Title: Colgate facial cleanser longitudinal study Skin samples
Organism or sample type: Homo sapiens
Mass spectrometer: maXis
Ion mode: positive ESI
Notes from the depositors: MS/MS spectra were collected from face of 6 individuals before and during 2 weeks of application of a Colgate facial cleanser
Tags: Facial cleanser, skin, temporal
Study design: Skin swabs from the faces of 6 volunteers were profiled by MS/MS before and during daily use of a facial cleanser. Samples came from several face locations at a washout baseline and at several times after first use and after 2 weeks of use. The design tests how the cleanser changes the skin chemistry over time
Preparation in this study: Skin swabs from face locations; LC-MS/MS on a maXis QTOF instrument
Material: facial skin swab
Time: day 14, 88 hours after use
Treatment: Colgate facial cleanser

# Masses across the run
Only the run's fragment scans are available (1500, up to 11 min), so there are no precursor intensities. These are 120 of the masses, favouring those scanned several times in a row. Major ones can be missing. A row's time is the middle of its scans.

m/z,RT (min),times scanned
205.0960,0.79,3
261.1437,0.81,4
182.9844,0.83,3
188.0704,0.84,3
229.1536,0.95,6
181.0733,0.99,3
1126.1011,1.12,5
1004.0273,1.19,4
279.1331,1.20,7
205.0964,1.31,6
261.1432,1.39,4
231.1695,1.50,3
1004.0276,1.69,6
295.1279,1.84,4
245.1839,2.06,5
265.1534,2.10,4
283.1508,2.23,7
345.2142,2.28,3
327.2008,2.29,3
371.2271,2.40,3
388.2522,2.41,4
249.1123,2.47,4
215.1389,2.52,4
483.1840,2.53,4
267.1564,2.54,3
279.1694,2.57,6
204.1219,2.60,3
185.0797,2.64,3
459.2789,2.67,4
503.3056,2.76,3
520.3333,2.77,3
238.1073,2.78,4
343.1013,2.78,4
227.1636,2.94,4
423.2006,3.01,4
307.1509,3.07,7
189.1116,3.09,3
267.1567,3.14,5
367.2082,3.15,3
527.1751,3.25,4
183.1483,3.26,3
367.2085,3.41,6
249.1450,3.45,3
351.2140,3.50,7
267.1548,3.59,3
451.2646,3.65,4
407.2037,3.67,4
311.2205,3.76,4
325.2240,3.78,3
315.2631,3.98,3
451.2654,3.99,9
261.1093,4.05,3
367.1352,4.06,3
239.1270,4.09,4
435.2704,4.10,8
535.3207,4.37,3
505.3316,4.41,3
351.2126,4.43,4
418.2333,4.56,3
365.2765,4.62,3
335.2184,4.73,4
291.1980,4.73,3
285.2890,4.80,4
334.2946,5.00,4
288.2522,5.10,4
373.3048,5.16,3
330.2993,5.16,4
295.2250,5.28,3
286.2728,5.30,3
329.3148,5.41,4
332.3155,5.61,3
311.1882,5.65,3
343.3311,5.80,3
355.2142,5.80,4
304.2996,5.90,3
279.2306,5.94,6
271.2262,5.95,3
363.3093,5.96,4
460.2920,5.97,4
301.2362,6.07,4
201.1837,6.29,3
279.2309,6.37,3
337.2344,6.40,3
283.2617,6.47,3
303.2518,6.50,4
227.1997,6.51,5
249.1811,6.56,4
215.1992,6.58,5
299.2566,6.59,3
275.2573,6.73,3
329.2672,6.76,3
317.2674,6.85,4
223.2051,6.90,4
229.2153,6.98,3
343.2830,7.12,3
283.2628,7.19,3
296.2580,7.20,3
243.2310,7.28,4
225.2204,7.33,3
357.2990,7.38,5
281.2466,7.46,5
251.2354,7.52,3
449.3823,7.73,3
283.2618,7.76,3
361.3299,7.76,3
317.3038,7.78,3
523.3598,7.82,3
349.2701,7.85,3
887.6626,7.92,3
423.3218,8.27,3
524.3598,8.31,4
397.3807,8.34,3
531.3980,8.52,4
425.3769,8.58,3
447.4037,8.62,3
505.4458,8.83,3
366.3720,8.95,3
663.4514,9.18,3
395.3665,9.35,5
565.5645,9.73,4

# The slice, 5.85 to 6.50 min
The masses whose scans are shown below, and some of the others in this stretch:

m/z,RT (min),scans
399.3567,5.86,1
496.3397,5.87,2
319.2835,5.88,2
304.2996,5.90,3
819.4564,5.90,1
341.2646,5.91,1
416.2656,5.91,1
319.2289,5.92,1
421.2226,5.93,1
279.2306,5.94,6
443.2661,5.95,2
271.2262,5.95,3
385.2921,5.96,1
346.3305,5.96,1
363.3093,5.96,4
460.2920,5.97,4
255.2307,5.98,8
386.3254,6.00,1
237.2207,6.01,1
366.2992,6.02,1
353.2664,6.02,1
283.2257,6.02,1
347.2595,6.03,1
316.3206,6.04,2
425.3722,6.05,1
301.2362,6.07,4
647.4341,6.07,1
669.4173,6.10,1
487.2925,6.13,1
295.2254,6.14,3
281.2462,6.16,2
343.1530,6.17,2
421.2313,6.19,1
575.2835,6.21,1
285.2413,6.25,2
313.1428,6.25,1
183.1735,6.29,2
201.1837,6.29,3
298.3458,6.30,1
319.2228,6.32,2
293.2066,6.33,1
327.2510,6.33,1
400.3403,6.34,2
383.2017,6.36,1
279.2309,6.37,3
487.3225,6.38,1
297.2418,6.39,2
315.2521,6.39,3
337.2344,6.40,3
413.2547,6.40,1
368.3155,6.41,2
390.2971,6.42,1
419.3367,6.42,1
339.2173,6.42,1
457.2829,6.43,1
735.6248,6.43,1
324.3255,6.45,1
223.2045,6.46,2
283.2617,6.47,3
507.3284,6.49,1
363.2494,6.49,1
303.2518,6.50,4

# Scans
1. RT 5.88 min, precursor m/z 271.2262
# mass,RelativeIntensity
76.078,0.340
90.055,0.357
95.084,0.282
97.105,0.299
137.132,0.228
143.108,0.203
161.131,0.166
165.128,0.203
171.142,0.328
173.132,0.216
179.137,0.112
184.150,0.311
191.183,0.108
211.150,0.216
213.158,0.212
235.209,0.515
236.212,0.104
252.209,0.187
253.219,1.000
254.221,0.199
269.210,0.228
Likely formula C16H30O3 ([M+H]+, ion C16H31O3+).

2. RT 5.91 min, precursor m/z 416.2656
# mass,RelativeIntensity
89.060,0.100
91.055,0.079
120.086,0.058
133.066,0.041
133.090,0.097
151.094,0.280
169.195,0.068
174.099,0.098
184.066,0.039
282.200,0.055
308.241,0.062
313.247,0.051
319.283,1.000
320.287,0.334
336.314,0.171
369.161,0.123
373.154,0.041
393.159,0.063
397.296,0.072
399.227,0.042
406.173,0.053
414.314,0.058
[M+NH4]+ of C18H38O7S; a weak lead is 2-[2-(2-dodecoxyethoxy)ethoxy]ethyl hydrogen sulfate, CCCCCCCCCCCCOCCOCCOCCOS(=O)(=O)O or something close to it.
Peak assignments:
m/z 89.060 C4H9O2+
m/z 91.055 C7H7+
m/z 133.066 C9H9O+
m/z 169.195 C12H25+
m/z 308.241 C15H34NO5+
m/z 319.283 C18H39O4+

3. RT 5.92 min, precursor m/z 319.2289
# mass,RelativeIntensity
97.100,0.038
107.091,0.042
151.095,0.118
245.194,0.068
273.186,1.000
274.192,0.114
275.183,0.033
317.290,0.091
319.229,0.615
Likely formula C20H30O3 ([M+H]+, ion C20H31O3+). This scan alone may not settle the call.
Possible structures for C20H30O3 [M+H]+ (probability):
ethyl 8-(4-tert-butylphenyl)-8-oxooctanoate, CCOC(=O)CCCCCCC(=O)c1ccc(C(C)(C)C)cc1, p=0.12
ethyl 7-oxo-7-(4-pentylphenyl)heptanoate, CCCCCc1ccc(C(=O)CCCCCC(=O)OCC)cc1, p=0.07
none of these, p=0.81
Peak assignments:
m/z 273.186 C18H25O2+
m/z 319.229 C20H31O3+ (precursor)

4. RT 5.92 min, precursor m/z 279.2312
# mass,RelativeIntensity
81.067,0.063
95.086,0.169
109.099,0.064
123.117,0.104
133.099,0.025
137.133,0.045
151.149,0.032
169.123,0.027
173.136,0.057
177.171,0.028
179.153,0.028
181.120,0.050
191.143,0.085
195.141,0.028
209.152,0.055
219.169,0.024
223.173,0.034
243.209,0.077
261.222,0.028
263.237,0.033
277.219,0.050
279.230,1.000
Composition C18H31O2+; not identified further.
Peak assignments:
m/z 95.086 C7H11+
m/z 123.117 C9H15+
m/z 137.133 C10H17+
m/z 151.149 C11H19+
m/z 169.123 C10H17O2+
m/z 191.143 C13H19O+
m/z 209.152 C13H21O2+
m/z 243.209 C18H27+
m/z 261.222 C18H29O+
m/z 279.230 C18H31O2+ (precursor)

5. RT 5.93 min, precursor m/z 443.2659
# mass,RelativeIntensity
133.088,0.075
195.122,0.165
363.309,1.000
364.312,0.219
Likely CCCCCCCCCCCCOCCOCCOCCOCCOS(=O)(=O)O or a close isomer (C20H42O8S, [M+H]+).
Peak assignments:
m/z 195.122 C8H19O5+
m/z 363.309 C20H43O5+

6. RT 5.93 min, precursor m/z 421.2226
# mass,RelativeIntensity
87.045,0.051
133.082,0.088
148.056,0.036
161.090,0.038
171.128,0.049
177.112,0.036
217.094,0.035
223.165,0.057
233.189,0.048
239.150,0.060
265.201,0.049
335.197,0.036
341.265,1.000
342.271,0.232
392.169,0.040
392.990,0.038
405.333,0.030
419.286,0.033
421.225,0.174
Elutes with scan 2, and together they fit one molecule, C18H38O7S, as [M+NH4]+ there and [M+Na]+ here. [M+Na]+ of C18H38O7S; a weak lead is 2-[2-(2-dodecoxyethoxy)ethoxy]ethyl hydrogen sulfate, CCCCCCCCCCCCOCCOCCOCCOS(=O)(=O)O or something close to it.
Peak assignments:
m/z 87.045 C4H7O2+
m/z 223.165 C12H24NaO2+
m/z 239.150 C10H23O6+
m/z 265.201 C13H29O5+
m/z 341.265 C18H38NaO4+
m/z 421.225 C18H38NaO7S+ (precursor)

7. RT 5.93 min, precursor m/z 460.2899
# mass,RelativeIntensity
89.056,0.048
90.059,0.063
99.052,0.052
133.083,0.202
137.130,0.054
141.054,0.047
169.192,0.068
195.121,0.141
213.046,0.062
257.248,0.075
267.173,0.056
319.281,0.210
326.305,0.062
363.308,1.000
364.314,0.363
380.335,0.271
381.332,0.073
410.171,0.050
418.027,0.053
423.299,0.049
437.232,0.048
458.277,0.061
Appears at about the same time as scan 5, and the two masses fit one molecule, C20H42O8S, as [M+H]+ there and [M+NH4]+ here. That would make the ion C20H46NO8S+.
Peak assignments:
m/z 141.054 C7H9O3+
m/z 257.248 C16H33O2+
m/z 363.308 C20H43O5+

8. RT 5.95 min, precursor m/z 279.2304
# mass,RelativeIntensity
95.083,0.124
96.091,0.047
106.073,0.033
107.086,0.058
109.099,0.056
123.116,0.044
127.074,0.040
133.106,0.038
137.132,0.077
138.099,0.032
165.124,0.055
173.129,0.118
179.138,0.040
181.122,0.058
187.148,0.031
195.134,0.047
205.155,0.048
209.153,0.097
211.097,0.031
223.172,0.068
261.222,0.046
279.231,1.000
Composition C18H31O2+; not identified further.

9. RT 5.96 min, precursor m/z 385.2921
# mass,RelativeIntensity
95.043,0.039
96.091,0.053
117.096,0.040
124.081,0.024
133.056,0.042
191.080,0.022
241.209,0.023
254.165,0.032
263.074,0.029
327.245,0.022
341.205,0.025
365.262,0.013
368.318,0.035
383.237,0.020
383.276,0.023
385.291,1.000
Composition C20H42NaO5+; not identified further. This ion alone may not settle the call.

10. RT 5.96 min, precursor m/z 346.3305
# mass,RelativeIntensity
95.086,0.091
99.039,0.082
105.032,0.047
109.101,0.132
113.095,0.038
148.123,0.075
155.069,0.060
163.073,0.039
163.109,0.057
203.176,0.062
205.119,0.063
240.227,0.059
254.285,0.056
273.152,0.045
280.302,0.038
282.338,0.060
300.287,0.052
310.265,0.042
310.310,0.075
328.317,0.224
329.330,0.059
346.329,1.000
Ion formula probably C20H44NO3+.

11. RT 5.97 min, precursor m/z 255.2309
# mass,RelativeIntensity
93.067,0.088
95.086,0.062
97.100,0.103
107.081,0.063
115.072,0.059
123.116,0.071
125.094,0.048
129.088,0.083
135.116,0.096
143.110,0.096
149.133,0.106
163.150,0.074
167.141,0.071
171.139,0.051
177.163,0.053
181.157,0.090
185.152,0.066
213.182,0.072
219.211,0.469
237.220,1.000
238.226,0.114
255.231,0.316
Composition C16H31O2+; not identified further.
Possible structures for C16H30O2 [M+H]+ (probability):
5-hexadecanolide, CCCCCCCCCCCC1CCCC(=O)O1, p=0.18
none of these, p=0.82
Peak assignments:
m/z 95.086 C7H11+
m/z 97.100 C7H13+
m/z 123.116 C9H15+
m/z 135.116 C10H15+
m/z 171.139 C10H19O2+
m/z 177.163 C13H21+
m/z 181.157 C12H21O+
m/z 185.152 C11H21O2+
m/z 219.211 C16H27+
m/z 237.220 C16H29O+
m/z 255.231 C16H31O2+ (precursor)

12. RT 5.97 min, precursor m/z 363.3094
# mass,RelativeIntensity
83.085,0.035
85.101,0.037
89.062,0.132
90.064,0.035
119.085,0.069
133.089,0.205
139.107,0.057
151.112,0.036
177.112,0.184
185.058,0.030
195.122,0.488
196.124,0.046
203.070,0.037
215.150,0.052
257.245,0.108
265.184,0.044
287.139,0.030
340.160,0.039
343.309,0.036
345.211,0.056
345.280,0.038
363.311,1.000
Likely 3,6,9,12-Tetraoxatetracosan-1-ol, CCCCCCCCCCCCOCCOCCOCCOCCO or a close isomer (C20H42O5, [M+H]+).
Possible structures for C20H42O5 [M+H]+ (probability):
3,6,9,12-Tetraoxatetracosan-1-ol, CCCCCCCCCCCCOCCOCCOCCOCCO, p=0.43
2-[2-[2-[2-(5-methylundecoxy)ethoxy]ethoxy]ethoxy]ethanol, CCCCCCC(C)CCCCOCCOCCOCCOCCO, p=0.03
2-[2-[2-[2-(3-methylundecoxy)ethoxy]ethoxy]ethoxy]ethanol, CCCCCCCCC(C)CCOCCOCCOCCOCCO, p=0.03
2-[2-[2-[2-(2-methylundecoxy)ethoxy]ethoxy]ethoxy]ethanol, CCCCCCCCCC(C)COCCOCCOCCOCCO, p=0.03
2-[2-[2-[2-(8-methylundecoxy)ethoxy]ethoxy]ethoxy]ethanol, CCCC(C)CCCCCCCOCCOCCOCCOCCO, p=0.03
none of these, p=0.45
Peak assignments:
m/z 83.085 C6H11+
m/z 85.101 C6H13+
m/z 119.085 C9H11+
m/z 151.112 C10H15O+
m/z 195.122 C8H19O5+
m/z 363.311 C20H43O5+ (precursor)

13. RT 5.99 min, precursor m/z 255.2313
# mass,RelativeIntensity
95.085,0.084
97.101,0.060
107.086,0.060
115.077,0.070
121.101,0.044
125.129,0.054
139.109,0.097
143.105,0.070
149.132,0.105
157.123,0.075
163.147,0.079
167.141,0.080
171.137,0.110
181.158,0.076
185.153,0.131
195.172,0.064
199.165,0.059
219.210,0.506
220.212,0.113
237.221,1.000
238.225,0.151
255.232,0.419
Composition C16H31O2+; not identified further.
Possible structures for C16H30O2 [M+H]+ (probability):
5-Dodecyldihydro-2(3H)-furanone, CCCCCCCCCCCCC1CCC(=O)O1, p=0.04
none of these, p=0.96
Peak assignments:
m/z 95.085 C7H11+
m/z 97.101 C7H13+
m/z 107.086 C8H11+
m/z 121.101 C9H13+
m/z 157.123 C9H17O2+
m/z 171.137 C10H19O2+
m/z 181.158 C12H21O+
m/z 185.153 C11H21O2+
m/z 219.210 C16H27+
m/z 237.221 C16H29O+
m/z 255.232 C16H31O2+ (precursor)

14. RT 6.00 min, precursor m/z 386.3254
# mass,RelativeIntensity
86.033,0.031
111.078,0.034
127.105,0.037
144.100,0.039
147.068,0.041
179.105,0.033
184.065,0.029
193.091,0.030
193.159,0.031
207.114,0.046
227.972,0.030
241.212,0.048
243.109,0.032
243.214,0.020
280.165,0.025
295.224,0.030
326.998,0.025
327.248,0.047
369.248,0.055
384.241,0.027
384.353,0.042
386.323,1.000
Ion formula probably C22H44NO4+. This scan alone may not settle the call.

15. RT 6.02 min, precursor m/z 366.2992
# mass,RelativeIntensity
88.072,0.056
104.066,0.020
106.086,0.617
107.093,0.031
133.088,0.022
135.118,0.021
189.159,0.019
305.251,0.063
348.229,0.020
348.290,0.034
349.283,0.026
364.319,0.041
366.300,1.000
Tentatively the lipid FA 18:3 amide of diethanolamine (C22H39NO3, [M+H]+). This scan alone may not settle the call.
Peak assignments:
m/z 106.086 C4H12NO2+
m/z 348.290 C22H38NO2+
m/z 366.300 C22H40NO3+ (precursor)

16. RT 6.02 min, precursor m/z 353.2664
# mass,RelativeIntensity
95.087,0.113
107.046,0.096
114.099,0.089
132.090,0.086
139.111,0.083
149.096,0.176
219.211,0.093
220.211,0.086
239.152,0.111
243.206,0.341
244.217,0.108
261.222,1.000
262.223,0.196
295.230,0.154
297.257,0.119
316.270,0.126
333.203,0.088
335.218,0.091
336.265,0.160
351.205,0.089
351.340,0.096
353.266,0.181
Tentatively the lipid MG 18:3 (C21H36O4, [M+H]+).
Peak assignments:
m/z 139.111 C9H15O+
m/z 149.096 C10H13O+
m/z 219.211 C16H27+
m/z 261.222 C18H29O+
m/z 353.266 C21H37O4+ (precursor)

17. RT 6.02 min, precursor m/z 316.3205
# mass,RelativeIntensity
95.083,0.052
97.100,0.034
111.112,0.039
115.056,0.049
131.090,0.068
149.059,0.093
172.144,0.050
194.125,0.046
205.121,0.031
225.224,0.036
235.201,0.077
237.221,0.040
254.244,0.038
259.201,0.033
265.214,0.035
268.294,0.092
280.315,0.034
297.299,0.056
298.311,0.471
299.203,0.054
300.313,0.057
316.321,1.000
Likely formula C19H41NO2 ([M+H]+, ion C19H42NO2+).

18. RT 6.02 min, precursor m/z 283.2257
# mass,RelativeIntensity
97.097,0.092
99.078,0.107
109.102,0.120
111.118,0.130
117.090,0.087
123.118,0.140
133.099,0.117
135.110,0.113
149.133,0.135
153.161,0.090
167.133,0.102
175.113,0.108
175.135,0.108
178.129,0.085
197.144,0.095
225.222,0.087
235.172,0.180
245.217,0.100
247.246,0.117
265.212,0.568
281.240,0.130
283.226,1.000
Ion formula probably C17H31O3+.

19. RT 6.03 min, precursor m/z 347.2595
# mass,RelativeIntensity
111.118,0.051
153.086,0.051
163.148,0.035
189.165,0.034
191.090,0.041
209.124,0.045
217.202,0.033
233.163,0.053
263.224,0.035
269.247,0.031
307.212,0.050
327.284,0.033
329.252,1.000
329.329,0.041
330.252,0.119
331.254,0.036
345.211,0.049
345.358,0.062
Ion formula probably C19H39O3S+. This scan alone may not settle the call.
Peak assignments:
m/z 111.118 C8H15+
m/z 329.252 C19H37O2S+

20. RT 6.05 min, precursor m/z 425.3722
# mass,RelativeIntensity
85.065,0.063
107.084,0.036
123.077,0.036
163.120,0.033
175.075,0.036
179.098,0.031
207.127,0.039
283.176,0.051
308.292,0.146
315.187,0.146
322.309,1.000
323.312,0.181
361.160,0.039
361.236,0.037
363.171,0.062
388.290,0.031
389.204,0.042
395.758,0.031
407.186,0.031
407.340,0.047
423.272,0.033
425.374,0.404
[M+H]+ of C25H48N2O3; a weak lead is CCCCCCCCC=CCCCCCCCC(=O)NCCC[N+](C)(C)CC(=O)[O-] or something close to it.
Peak assignments:
m/z 85.065 C5H9O+
m/z 308.292 C20H38NO+
m/z 322.309 C21H40NO+
m/z 425.374 C25H49N2O3+ (precursor)

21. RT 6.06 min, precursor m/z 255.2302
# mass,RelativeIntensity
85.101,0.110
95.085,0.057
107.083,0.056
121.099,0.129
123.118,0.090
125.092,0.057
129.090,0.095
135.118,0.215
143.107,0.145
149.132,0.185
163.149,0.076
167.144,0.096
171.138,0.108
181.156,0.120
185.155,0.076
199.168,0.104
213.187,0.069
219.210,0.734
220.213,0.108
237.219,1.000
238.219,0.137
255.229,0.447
Likely formula C16H30O2 ([M+H]+, ion C16H31O2+).
Peak assignments:
m/z 85.101 C6H13+
m/z 95.085 C7H11+
m/z 123.118 C9H15+
m/z 129.090 C7H13O2+
m/z 135.118 C10H15+
m/z 143.107 C8H15O2+
m/z 171.138 C10H19O2+
m/z 199.168 C12H23O2+
m/z 219.210 C16H27+
m/z 237.219 C16H29O+
m/z 255.229 C16H31O2+ (precursor)

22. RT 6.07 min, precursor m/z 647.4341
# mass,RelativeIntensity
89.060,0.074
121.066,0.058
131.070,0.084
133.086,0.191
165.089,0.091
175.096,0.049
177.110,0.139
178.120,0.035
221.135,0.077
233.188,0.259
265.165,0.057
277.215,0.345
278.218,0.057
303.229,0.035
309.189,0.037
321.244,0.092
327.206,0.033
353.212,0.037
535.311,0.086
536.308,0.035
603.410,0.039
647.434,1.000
[M+H]+ of C34H62O11; a weak lead is Oxtoxynol-10, CC(C)(C)CC(C)(C)c1ccc(OCCOCCOCCOCCOCCOCCOCCOCCOCCOCCO)cc1 or something close to it.
Possible structures for C34H62O11 [M+H]+ (probability):
Oxtoxynol-10, CC(C)(C)CC(C)(C)c1ccc(OCCOCCOCCOCCOCCOCCOCCOCCOCCOCCO)cc1, p=0.36
CCCCCC(C)(C)c1ccc(OCCOCCOCCOCCOCCOCCOCCOCCOCCOCCO)cc1, p=0.06
CCCCCCCCc1ccc(OCCOCCOCCOCCOCCOCCOCCOCCOCCOCCO)cc1, p=0.03
none of these, p=0.55
Peak assignments:
m/z 89.060 C4H9O2+
m/z 121.066 C8H9O+
m/z 131.070 C6H11O3+
m/z 133.086 C6H13O3+
m/z 165.089 C10H13O2+
m/z 175.096 C8H15O4+
m/z 233.188 C16H25O+
m/z 265.165 C12H25O6+
m/z 277.215 C18H29O2+
m/z 303.229 C20H31O2+
m/z 309.189 C14H29O7+
m/z 321.244 C20H33O3+
m/z 353.212 C23H29O3+
m/z 535.311 C26H47O11+
m/z 603.410 C32H59O10+
m/z 647.434 C34H63O11+ (precursor)

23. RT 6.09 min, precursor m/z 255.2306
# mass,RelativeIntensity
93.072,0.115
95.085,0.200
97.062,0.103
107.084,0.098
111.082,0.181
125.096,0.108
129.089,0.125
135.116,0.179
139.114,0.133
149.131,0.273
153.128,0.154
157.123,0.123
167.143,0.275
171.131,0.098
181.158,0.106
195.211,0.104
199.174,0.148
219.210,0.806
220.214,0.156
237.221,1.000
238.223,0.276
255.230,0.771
Composition C16H31O2+; not identified further.
Peak assignments:
m/z 95.085 C7H11+
m/z 125.096 C8H13O+
m/z 129.089 C7H13O2+
m/z 135.116 C10H15+
m/z 153.128 C10H17O+
m/z 167.143 C11H19O+
m/z 181.158 C12H21O+
m/z 195.211 C14H27+
m/z 219.210 C16H27+
m/z 237.221 C16H29O+
m/z 255.230 C16H31O2+ (precursor)

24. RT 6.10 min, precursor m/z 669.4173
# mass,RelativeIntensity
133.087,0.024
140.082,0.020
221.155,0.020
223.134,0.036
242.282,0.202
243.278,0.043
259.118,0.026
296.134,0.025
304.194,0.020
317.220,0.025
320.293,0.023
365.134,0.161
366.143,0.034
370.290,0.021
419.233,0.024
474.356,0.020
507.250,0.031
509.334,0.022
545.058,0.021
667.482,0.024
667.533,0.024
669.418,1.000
Appears at about the same time as scan 22, and the two masses fit one molecule, C34H62O11, as [M+H]+ there and [M+Na]+ here. That would make the ion C34H62NaO11+.

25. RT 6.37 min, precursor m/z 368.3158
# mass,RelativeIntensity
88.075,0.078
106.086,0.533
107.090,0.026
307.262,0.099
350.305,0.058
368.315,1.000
Composition C22H42NO3+; not identified further.
Peak assignments:
m/z 88.075 C4H10NO+
m/z 106.086 C4H12NO2+
m/z 307.262 C20H35O2+
m/z 350.305 C22H40NO2+
m/z 368.315 C22H42NO3+ (precursor)

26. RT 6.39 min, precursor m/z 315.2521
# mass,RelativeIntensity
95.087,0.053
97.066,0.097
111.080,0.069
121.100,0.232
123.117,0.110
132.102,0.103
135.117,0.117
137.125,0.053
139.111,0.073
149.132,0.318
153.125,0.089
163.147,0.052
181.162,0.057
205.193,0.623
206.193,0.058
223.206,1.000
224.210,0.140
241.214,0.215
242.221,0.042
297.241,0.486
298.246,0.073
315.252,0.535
Likely formula C18H34O4 ([M+H]+, ion C18H35O4+).
Peak assignments:
m/z 97.066 C6H9O+
m/z 111.080 C7H11O+
m/z 121.100 C9H13+
m/z 123.117 C9H15+
m/z 135.117 C10H15+
m/z 139.111 C9H15O+
m/z 149.132 C11H17+
m/z 163.147 C12H19+
m/z 223.206 C15H27O+
m/z 297.241 C18H33O3+
m/z 315.252 C18H35O4+ (precursor)

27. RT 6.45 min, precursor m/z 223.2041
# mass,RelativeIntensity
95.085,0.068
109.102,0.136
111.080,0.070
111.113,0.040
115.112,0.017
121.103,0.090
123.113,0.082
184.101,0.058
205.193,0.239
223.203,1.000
Losses from the precursor: H2O to 205.193. By mass alone: 115.112 C7H15O+.

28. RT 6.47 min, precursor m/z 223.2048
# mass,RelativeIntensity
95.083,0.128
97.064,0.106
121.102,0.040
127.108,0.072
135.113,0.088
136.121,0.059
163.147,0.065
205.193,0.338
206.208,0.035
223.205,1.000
Likely formula C15H26O ([M+H]+, ion C15H27O+).
Peak assignments:
m/z 97.064 C6H9O+
m/z 121.102 C9H13+
m/z 163.147 C12H19+
m/z 205.193 C15H25+
m/z 223.205 C15H27O+ (precursor)

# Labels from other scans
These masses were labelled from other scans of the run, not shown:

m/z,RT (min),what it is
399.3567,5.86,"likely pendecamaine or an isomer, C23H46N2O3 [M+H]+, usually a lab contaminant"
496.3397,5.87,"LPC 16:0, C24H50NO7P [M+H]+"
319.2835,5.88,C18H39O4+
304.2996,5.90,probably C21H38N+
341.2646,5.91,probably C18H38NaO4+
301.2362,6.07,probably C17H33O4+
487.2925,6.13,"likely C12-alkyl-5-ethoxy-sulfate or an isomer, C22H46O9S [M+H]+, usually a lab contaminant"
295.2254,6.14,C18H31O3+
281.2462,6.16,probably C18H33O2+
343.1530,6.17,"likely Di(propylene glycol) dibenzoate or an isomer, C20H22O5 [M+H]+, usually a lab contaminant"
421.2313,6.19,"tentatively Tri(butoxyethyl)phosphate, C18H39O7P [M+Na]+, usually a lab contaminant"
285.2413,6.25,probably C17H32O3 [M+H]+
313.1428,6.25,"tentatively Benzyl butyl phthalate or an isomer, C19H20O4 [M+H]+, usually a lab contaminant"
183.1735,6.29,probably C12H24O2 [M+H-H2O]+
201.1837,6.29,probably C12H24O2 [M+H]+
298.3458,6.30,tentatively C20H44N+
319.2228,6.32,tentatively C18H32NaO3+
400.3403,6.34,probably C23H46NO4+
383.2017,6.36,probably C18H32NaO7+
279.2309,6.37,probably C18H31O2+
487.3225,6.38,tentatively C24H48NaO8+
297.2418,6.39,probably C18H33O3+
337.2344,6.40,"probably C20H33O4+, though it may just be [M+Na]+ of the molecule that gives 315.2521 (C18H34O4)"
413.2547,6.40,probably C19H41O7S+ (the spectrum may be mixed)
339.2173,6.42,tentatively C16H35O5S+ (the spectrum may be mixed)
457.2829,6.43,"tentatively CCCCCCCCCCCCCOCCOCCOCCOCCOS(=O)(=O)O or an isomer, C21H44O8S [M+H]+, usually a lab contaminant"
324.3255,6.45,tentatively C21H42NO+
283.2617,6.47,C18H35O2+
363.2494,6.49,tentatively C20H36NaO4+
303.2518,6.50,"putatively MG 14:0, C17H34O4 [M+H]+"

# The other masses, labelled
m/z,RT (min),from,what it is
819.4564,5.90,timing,"probably [2M+Na]+ of the molecule that gives 416.2656 (C18H38O7S), usually a lab contaminant"
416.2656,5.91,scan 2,"tentatively 2-[2-(2-dodecoxyethoxy)ethoxy]ethyl hydrogen sulfate or an isomer, C18H38O7S [M+NH4]+, usually a lab contaminant"
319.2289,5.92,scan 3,probably C20H30O3 [M+H]+
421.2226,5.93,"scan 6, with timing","probably [M+Na]+ of the molecule that gives 416.2656 (C18H38O7S), usually a lab contaminant"
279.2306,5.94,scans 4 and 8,C18H31O2+
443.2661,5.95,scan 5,"likely CCCCCCCCCCCCOCCOCCOCCOCCOS(=O)(=O)O or an isomer, C20H42O8S [M+H]+, usually a lab contaminant"
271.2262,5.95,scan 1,probably C16H30O3 [M+H]+
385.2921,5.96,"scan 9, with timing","probably [M+Na]+ of the molecule that gives 363.3093 (likely 3,6,9,12-Tetraoxatetracosan-1-ol or an isomer), usually a lab contaminant"
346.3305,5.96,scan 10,tentatively C20H44NO3+
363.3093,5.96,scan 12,"likely 3,6,9,12-Tetraoxatetracosan-1-ol or an isomer, C20H42O5 [M+H]+, usually a lab contaminant"
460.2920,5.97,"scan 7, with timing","probably [M+NH4]+ of the molecule that gives 443.2661 (likely CCCCCCCCCCCCOCCOCCOCCOCCOS(=O)(=O)O or an isomer), usually a lab contaminant"
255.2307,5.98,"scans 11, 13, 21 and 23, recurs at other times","probably C16H30O2 [M+H]+ (perhaps background, or a peak's tail)"
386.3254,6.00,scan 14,tentatively C22H44NO4+
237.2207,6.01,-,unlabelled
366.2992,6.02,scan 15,"tentatively FA 18:3 amide of diethanolamine, C22H39NO3 [M+H]+, usually a lab contaminant"
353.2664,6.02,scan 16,"tentatively MG 18:3, C21H36O4 [M+H]+"
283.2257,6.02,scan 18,tentatively C17H31O3+
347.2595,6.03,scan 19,tentatively C19H39O3S+
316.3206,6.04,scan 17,probably C19H41NO2 [M+H]+
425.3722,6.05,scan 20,"tentatively CCCCCCCCC=CCCCCCCCC(=O)NCCC[N+](C)(C)CC(=O)[O-] or an isomer, C25H48N2O3 [M+H]+, usually a lab contaminant"
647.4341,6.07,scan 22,"tentatively Oxtoxynol-10 or an isomer, C34H62O11 [M+H]+, usually a lab contaminant"
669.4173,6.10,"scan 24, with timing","probably [M+Na]+ of the molecule that gives 647.4341 (tentatively Oxtoxynol-10 or an isomer), usually a lab contaminant"
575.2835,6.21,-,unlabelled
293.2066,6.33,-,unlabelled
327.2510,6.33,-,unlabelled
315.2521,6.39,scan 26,probably C18H34O4 [M+H]+
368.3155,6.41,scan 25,C22H42NO3+
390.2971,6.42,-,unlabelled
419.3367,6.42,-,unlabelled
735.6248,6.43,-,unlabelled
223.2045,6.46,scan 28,probably C15H26O [M+H]+
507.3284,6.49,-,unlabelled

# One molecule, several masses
- At 5.91 min, 3 masses probably come from one molecule, tentatively 2-[2-(2-dodecoxyethoxy)ethoxy]ethyl hydrogen sulfate or an isomer (C18H38O7S), usually a lab contaminant: 416.2656 [M+NH4]+, 421.2226 [M+Na]+ and 819.4564 [2M+Na]+.
- At 5.95 min, 2 masses probably come from one molecule, likely CCCCCCCCCCCCOCCOCCOCCOCCOS(=O)(=O)O or an isomer (C20H42O8S), usually a lab contaminant: 443.2661 [M+H]+ and 460.2920 [M+NH4]+.
- At 5.96 min, 2 masses probably come from one molecule, likely 3,6,9,12-Tetraoxatetracosan-1-ol or an isomer (C20H42O5), usually a lab contaminant: 363.3093 [M+H]+ and 385.2921 [M+Na]+.
- At 6.07 min, 2 masses probably come from one molecule, tentatively Oxtoxynol-10 or an isomer (C34H62O11), usually a lab contaminant: 647.4341 [M+H]+ and 669.4173 [M+Na]+.